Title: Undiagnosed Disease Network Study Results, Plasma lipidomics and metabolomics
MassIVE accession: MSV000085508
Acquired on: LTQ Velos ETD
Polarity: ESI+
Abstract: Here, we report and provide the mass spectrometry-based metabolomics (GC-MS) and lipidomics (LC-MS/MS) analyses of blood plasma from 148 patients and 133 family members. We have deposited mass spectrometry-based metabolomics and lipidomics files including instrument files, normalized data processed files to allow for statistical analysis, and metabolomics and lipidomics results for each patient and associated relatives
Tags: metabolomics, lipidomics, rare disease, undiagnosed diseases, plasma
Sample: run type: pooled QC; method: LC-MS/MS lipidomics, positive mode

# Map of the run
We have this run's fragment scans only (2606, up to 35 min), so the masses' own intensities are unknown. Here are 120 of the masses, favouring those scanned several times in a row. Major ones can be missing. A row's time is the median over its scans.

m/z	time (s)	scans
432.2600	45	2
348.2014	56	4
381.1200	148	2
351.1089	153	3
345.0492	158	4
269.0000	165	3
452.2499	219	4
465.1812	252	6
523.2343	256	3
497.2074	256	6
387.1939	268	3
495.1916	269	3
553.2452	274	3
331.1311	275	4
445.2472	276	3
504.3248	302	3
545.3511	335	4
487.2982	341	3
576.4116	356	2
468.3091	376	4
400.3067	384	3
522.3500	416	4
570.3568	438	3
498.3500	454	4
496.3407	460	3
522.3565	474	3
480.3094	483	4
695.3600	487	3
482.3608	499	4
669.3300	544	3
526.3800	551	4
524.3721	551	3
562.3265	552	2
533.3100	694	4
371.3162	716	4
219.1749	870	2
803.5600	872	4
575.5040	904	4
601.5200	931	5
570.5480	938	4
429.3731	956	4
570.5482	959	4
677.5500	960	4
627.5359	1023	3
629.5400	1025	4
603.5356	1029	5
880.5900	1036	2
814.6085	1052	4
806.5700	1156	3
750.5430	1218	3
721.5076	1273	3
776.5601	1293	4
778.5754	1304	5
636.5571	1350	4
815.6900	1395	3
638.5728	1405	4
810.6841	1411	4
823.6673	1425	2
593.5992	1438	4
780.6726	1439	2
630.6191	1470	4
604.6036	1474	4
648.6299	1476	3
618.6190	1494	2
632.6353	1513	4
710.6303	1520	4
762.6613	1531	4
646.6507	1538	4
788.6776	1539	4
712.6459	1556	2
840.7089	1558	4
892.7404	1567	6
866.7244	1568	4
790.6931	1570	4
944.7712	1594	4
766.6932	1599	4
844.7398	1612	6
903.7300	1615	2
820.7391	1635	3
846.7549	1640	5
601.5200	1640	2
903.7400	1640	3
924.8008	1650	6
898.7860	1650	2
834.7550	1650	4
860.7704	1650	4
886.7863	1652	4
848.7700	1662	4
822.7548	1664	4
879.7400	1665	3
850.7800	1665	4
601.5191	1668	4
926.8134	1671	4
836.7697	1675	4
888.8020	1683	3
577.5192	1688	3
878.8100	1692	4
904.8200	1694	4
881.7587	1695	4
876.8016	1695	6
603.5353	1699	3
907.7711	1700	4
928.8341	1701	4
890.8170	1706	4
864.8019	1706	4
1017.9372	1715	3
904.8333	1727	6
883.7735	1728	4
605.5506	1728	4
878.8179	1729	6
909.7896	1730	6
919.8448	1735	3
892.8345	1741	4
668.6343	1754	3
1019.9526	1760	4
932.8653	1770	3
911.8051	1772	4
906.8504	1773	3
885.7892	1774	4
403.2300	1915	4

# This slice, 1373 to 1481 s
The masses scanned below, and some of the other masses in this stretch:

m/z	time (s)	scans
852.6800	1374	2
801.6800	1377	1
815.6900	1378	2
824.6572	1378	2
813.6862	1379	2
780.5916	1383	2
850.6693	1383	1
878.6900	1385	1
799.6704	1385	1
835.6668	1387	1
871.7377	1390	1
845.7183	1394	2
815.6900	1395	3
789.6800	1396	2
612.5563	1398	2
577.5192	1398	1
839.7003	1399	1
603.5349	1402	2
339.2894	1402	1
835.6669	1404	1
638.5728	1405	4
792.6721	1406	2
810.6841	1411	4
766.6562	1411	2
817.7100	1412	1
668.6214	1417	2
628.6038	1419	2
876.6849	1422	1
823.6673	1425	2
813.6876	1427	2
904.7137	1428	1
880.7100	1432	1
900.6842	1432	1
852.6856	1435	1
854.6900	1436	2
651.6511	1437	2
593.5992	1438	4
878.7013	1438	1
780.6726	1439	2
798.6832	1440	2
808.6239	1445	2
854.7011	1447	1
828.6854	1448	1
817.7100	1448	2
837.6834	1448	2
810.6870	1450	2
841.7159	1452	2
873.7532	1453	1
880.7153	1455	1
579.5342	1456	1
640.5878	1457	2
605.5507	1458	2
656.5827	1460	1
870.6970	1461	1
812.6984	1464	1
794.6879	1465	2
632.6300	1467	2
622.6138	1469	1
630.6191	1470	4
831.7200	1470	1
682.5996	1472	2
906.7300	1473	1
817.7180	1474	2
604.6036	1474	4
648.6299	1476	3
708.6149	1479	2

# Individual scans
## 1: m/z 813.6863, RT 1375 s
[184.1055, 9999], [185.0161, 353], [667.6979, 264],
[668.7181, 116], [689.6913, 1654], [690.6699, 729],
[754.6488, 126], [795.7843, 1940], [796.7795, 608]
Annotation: Ion formula probably C47H94N2O6P+. A better scan would help confirm this. Much of the strong signal is not assigned to this ion.

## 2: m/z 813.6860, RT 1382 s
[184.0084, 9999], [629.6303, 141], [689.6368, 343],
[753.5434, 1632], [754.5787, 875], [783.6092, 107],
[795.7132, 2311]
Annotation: Likely the lipid SM 42:2;O2 (C47H93N2O6P, [M+H]+). A better scan would help confirm this.

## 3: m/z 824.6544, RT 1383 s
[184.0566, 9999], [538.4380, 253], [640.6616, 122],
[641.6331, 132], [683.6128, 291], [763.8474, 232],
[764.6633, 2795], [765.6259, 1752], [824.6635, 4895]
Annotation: Ion formula probably C48H91NO7P+. A better scan would help confirm this.

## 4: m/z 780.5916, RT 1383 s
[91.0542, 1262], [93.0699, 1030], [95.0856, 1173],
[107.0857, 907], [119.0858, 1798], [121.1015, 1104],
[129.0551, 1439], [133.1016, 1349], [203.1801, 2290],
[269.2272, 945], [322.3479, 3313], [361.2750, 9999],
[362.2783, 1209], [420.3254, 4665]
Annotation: Composition C45H83NO7P+; not identified further. Likely class: Glycerophospholipids.
Peak formulas, by exact mass: 91.0542 = C7H7+; 93.0699 = C7H9+; 95.0856 = C7H11+; 107.0857 = C8H11+; 119.0858 = C9H11+; 121.1015 = C9H13+; 129.0551 = C6H9O3+; 133.1016 = C10H13+; 203.1801 = C15H23+; 269.2272 = C20H29+; 322.3479 = C22H44N+; 361.2750 = C23H37O3+

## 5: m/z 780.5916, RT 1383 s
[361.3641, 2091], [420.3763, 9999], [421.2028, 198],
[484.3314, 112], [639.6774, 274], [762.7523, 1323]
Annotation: Likely the lipid PE 40:3 (C45H84NO8P, [M+H-H2O]+).

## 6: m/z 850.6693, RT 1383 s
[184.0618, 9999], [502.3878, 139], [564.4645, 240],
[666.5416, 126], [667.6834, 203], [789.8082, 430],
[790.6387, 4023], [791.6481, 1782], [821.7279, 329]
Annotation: Ion C50H93NO7P+, likely [M+H]+ of C50H92NO7P; structure open. A better scan would help confirm this.
Peak formulas, by exact mass: 184.0618 = C8H10NO4+

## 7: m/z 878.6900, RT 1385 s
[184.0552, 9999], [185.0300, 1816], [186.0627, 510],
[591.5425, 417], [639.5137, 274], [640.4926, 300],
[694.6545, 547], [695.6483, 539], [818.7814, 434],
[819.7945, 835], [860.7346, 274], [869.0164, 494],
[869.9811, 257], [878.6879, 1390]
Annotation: Ion formula probably C52H95NO7P+. The selected precursor is its M+2 isotope peak.

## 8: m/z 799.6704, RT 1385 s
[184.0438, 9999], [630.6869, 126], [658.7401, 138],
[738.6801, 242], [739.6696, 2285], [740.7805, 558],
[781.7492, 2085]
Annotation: Ion C46H92N2O6P+, likely [M+H]+ of C46H91N2O6P; structure open. A better scan would help confirm this.

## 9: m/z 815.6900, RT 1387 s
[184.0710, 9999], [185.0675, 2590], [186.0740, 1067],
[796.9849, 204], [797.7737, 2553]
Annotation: Ion formula probably C47H94N2O6P+. The selected precursor is its M+2 isotope peak.

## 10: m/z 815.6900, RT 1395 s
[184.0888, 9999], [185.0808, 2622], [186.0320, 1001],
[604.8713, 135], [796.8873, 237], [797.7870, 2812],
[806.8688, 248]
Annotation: Ion formula probably C47H94N2O6P+. The selected precursor is its M+2 isotope peak.

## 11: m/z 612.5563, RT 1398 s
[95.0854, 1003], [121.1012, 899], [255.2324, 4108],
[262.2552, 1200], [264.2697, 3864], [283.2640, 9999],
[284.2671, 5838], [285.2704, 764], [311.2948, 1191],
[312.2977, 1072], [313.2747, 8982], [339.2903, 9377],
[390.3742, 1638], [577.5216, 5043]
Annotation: Composition C37H74NO5+; not identified further. Likely class: Glycerolipids.
Peak formulas, by exact mass: 95.0854 = C7H11+; 121.1012 = C9H13+; 255.2324 = C16H31O2+; 264.2697 = C18H34N+; 283.2640 = C18H35O2+; 311.2948 = C20H39O2+; 313.2747 = C19H37O3+; 339.2903 = C21H39O3+; 577.5216 = C37H69O4+ (loss of H2O + NH3)

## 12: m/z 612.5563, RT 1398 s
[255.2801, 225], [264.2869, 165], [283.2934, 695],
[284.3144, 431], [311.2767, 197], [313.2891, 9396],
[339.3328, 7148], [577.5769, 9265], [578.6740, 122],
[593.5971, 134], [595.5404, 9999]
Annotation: Ion formula probably C37H74NO5+.

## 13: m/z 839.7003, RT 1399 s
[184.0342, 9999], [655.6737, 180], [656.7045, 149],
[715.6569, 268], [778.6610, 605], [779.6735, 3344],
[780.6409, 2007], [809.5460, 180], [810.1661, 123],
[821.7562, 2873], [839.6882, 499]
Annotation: Ion formula probably C49H96N2O6P+. A better scan would help confirm this. Much of the strong signal is not assigned to this ion.

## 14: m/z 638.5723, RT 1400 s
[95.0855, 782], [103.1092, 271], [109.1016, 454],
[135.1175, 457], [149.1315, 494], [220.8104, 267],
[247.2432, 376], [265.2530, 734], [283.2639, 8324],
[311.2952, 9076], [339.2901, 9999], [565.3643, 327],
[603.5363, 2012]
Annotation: Level 3: DG 18:1_18:1 | C39H72O5 | [M+NH4]+.
Peak formulas, by exact mass: 95.0855 = C7H11+; 109.1016 = C8H13+; 135.1175 = C10H15+; 265.2530 = C18H33O+; 283.2639 = C18H35O2+; 311.2952 = C20H39O2+; 339.2901 = C21H39O3+; 603.5363 = C39H71O4+ (loss of H2O + NH3)

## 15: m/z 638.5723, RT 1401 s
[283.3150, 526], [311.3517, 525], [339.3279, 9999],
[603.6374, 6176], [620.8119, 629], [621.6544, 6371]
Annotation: Ion formula probably C39H76NO5+.

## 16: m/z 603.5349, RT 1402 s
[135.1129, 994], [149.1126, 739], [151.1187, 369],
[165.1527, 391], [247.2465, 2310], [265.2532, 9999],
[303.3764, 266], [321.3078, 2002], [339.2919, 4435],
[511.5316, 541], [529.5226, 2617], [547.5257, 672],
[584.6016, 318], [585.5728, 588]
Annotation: Composition C39H71O4+; not identified further.

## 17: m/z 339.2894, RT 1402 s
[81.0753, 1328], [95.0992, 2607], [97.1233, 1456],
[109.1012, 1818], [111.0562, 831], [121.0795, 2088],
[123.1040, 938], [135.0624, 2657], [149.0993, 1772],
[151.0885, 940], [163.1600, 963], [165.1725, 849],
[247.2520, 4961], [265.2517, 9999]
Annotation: Ion formula probably C21H39O3+. A better scan would help confirm this.

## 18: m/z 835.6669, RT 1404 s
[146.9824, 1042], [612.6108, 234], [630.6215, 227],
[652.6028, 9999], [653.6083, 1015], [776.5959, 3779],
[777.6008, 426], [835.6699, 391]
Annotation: Lipid SM 42:2;O2 (C47H93N2O6P, [M+Na]+); chains and positions are not fixed.
Peak formulas, by exact mass: 146.9824 = C2H5NaO4P+; 776.5959 = C44H84NNaO6P+ (loss of C3H9N); 835.6699 = precursor

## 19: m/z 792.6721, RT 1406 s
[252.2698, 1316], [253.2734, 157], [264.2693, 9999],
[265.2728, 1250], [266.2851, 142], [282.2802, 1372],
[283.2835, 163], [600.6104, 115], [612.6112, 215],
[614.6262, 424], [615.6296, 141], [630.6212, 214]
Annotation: Likely the lipid HexCer 42:2;O2 (C48H91NO8, [M+H-H2O]+).
Peak formulas, by exact mass: 252.2698 = C17H34N+; 264.2693 = C18H34N+; 282.2802 = C18H36NO+; 614.6262 = C42H80NO+ (loss of C6H10O6)

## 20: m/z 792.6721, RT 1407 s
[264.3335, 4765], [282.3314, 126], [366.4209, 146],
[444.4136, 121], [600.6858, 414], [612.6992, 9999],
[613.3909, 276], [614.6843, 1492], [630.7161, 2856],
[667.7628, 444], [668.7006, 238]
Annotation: Composition C48H90NO7+; not identified further. A better scan would help confirm this. Much of the strong signal is not assigned to this ion.

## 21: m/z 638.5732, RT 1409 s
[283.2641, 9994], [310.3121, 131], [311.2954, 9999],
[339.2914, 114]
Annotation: Ion C39H76NO5+, likely [M+NH4]+ of C39H72O5; structure open.
Peak formulas, by exact mass: 283.2641 = C18H35O2+; 311.2954 = C20H39O2+

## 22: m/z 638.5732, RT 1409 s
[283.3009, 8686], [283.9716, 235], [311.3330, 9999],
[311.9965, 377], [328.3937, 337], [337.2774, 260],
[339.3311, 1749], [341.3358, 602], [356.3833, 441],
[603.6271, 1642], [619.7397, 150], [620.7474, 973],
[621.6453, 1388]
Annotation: Ion formula probably C39H76NO5+.
Peak formulas, by exact mass: 283.3009 = C19H39O+; 311.3330 = C21H43O+

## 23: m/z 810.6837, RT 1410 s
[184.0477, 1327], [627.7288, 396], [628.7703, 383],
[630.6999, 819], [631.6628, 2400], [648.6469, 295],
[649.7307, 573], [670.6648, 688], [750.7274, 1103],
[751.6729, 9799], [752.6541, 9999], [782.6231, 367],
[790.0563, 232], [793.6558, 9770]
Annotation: Ion formula probably C48H92NO8+.
Peak formulas, by exact mass: 793.6558 = C48H89O8+ (loss of NH3)

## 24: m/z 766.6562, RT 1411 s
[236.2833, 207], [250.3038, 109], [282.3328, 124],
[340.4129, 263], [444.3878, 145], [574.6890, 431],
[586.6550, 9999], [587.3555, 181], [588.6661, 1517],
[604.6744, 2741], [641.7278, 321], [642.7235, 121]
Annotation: Composition C46H88NO7+; not identified further. A better scan would help confirm this.

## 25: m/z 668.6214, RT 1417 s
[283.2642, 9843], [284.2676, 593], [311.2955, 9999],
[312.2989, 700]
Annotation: Ion formula probably C41H82NO5+.
Peak formulas, by exact mass: 283.2642 = C18H35O2+; 311.2955 = C20H39O2+

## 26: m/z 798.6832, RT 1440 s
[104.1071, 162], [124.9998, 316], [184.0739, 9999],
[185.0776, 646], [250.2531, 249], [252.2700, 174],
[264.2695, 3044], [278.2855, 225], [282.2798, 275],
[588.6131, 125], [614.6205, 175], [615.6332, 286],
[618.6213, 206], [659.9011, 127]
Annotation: Lipid: HexCer 18:1;O2/23:0 (C47H91NO8, [M+H]+).
Peak formulas, by exact mass: 264.2695 = C18H34N+

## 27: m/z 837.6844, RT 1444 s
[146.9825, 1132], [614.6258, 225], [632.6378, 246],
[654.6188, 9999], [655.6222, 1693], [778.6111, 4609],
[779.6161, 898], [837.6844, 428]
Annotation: Ion C47H95N2NaO6P+, likely [M+Na]+ of C47H95N2O6P; structure open.
Peak formulas, by exact mass: 146.9825 = C2H5NaO4P+; 778.6111 = C44H86NNaO6P+ (loss of C3H9N); 837.6844 = precursor

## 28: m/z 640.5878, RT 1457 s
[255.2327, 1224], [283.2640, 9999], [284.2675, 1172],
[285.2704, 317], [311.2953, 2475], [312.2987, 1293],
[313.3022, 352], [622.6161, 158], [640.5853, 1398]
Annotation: Ion formula probably C39H78NO5+.
Peak formulas, by exact mass: 255.2327 = C16H31O2+; 283.2640 = C18H35O2+; 311.2953 = C20H39O2+; 640.5853 = precursor

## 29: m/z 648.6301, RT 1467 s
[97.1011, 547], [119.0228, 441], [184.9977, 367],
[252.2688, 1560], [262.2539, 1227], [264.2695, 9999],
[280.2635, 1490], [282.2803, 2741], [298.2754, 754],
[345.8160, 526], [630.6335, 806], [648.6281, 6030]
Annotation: ceramide; Cer 18:1;O2/24:1; C42H81NO3; [M+H]+.
Peak formulas, by exact mass: 97.1011 = C7H13+; 252.2688 = C17H34N+; 262.2539 = C18H32N+; 264.2695 = C18H34N+; 280.2635 = C18H34NO+; 282.2803 = C18H36NO+; 298.2754 = C18H36NO2+; 648.6281 = precursor

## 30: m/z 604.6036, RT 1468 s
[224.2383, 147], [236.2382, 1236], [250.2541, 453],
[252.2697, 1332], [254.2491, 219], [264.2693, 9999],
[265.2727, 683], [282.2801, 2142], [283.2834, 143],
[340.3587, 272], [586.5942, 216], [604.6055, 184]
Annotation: Lipid: Cer 18:1;O2/22:0 (C40H79NO3, [M+H-H2O]+).
Peak formulas, by exact mass: 236.2382 = C16H30N+; 250.2541 = C17H32N+; 252.2697 = C17H34N+; 264.2693 = C18H34N+; 282.2801 = C18H36NO+; 604.6055 = precursor

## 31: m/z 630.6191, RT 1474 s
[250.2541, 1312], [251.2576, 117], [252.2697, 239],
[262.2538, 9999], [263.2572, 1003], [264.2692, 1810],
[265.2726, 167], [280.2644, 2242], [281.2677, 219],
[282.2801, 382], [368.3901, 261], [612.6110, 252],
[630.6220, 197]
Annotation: Composition C42H80NO2+; not identified further.
Peak formulas, by exact mass: 250.2541 = C17H32N+; 262.2538 = C18H32N+; 264.2692 = C18H34N+; 280.2644 = C18H34NO+; 630.6220 = precursor

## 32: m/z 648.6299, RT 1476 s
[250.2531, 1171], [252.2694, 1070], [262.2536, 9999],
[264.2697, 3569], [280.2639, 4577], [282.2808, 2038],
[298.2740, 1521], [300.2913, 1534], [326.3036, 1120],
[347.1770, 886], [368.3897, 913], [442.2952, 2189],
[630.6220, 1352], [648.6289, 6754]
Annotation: Level 3: Cer 42:2;O2 | C42H81NO3 | [M+H]+.
Peak formulas, by exact mass: 250.2531 = C17H32N+; 252.2694 = C17H34N+; 262.2536 = C18H32N+; 264.2697 = C18H34N+; 280.2639 = C18H34NO+; 282.2808 = C18H36NO+; 298.2740 = C18H36NO2+; 300.2913 = C18H38NO2+; 368.3897 = C24H50NO+; 630.6220 = C42H80NO2+ (loss of H2O); 648.6289 = precursor

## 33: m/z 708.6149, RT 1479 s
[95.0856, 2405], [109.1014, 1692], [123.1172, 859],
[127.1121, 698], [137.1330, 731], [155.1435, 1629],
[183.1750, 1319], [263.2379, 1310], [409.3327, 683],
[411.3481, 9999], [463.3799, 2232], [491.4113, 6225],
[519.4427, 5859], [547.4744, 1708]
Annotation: [M+NH4]+ of TG 40:2, C43H78O6 (rule-based lipid annotation).
Peak formulas, by exact mass: 95.0856 = C7H11+; 109.1014 = C8H13+; 123.1172 = C9H15+; 127.1121 = C8H15O+; 137.1330 = C10H17+; 155.1435 = C10H19O+; 183.1750 = C12H23O+; 263.2379 = C18H31O+; 409.3327 = C25H45O4+; 411.3481 = C25H47O4+; 463.3799 = C29H51O4+; 491.4113 = C31H55O4+; 519.4427 = C33H59O4+ (loss of C10H23NO2); 547.4744 = C35H63O4+ (loss of C8H19NO2)

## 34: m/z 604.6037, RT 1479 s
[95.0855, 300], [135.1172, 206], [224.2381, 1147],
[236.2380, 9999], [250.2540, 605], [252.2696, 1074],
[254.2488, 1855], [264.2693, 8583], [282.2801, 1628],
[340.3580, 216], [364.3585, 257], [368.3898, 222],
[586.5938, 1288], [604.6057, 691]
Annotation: Lipid: Cer 40:1;O2 (C40H79NO3, [M+H-H2O]+).
Peak formulas, by exact mass: 224.2381 = C15H30N+; 236.2380 = C16H30N+; 250.2540 = C17H32N+; 252.2696 = C17H34N+; 254.2488 = C16H32NO+; 264.2693 = C18H34N+; 282.2801 = C18H36NO+; 586.5938 = C40H76NO+ (loss of H2O); 604.6057 = precursor

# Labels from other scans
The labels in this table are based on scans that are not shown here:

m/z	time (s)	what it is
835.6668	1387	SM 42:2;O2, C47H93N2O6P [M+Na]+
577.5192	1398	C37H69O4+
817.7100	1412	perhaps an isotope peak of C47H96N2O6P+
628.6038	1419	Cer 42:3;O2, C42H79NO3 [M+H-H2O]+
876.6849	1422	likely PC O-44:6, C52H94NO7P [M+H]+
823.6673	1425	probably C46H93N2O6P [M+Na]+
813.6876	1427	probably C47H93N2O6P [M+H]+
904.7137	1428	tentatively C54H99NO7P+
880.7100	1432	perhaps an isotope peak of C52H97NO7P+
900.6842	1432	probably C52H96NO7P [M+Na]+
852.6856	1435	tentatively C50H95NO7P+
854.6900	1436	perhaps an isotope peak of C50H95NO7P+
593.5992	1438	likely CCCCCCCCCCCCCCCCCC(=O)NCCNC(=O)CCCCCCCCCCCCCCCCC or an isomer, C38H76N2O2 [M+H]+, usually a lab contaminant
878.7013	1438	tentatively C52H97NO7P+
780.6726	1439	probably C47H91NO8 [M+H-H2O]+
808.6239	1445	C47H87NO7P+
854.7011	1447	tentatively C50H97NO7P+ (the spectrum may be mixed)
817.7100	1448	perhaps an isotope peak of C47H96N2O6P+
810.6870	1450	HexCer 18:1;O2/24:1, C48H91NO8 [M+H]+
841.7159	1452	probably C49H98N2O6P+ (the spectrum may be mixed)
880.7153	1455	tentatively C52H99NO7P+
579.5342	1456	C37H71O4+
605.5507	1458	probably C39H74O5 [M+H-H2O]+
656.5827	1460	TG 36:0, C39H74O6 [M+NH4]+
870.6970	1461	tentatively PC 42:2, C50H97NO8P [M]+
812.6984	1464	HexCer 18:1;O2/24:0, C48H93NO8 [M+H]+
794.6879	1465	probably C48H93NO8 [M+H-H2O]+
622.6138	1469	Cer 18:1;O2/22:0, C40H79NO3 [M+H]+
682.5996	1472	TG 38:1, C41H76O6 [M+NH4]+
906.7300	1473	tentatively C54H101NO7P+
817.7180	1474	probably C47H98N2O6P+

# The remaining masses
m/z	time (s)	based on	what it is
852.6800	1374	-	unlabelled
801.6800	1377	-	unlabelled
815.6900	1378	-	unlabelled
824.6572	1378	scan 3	tentatively C48H91NO7P+
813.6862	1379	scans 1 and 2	likely SM 42:2;O2, C47H93N2O6P [M+H]+
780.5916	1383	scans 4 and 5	likely PE 40:3, C45H84NO8P [M+H-H2O]+
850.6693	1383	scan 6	probably C50H92NO7P [M+H]+
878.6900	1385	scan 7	perhaps an isotope peak of C52H95NO7P+
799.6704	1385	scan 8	probably C46H91N2O6P [M+H]+
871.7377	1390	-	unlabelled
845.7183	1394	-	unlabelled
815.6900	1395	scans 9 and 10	perhaps an isotope peak of C47H94N2O6P+
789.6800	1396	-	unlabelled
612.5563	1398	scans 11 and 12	C37H74NO5+
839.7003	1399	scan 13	tentatively C49H96N2O6P+ (the spectrum may be mixed)
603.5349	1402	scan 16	probably C39H71O4+
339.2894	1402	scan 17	tentatively C21H39O3+
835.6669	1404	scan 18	SM 42:2;O2, C47H93N2O6P [M+Na]+
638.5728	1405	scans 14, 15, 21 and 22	DG 18:1_18:1, C39H72O5 [M+NH4]+
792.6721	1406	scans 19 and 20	likely HexCer 42:2;O2, C48H91NO8 [M+H-H2O]+
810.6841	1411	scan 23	tentatively C48H92NO8+
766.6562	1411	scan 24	probably C46H88NO7+
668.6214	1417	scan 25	tentatively C41H82NO5+
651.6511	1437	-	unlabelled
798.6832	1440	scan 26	HexCer 18:1;O2/23:0, C47H91NO8 [M+H]+
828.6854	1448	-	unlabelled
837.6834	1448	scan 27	probably C47H95N2O6P [M+Na]+
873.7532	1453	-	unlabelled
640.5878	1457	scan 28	tentatively C39H78NO5+
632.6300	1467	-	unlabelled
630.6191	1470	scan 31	C42H80NO2+
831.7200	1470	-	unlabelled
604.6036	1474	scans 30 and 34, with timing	probably [M+H-H2O]+ of the molecule that gives 622.6138 (Cer 18:1;O2/22:0)
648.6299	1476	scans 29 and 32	Cer 18:1;O2/24:1, C42H81NO3 [M+H]+
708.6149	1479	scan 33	TG 40:2, C43H78O6 [M+NH4]+

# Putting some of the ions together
- At 1469 s, 2 masses probably come from one molecule, Cer 18:1;O2/22:0 (C40H79NO3): 622.6138 [M+H]+ and 604.6036 [M+H-H2O]+.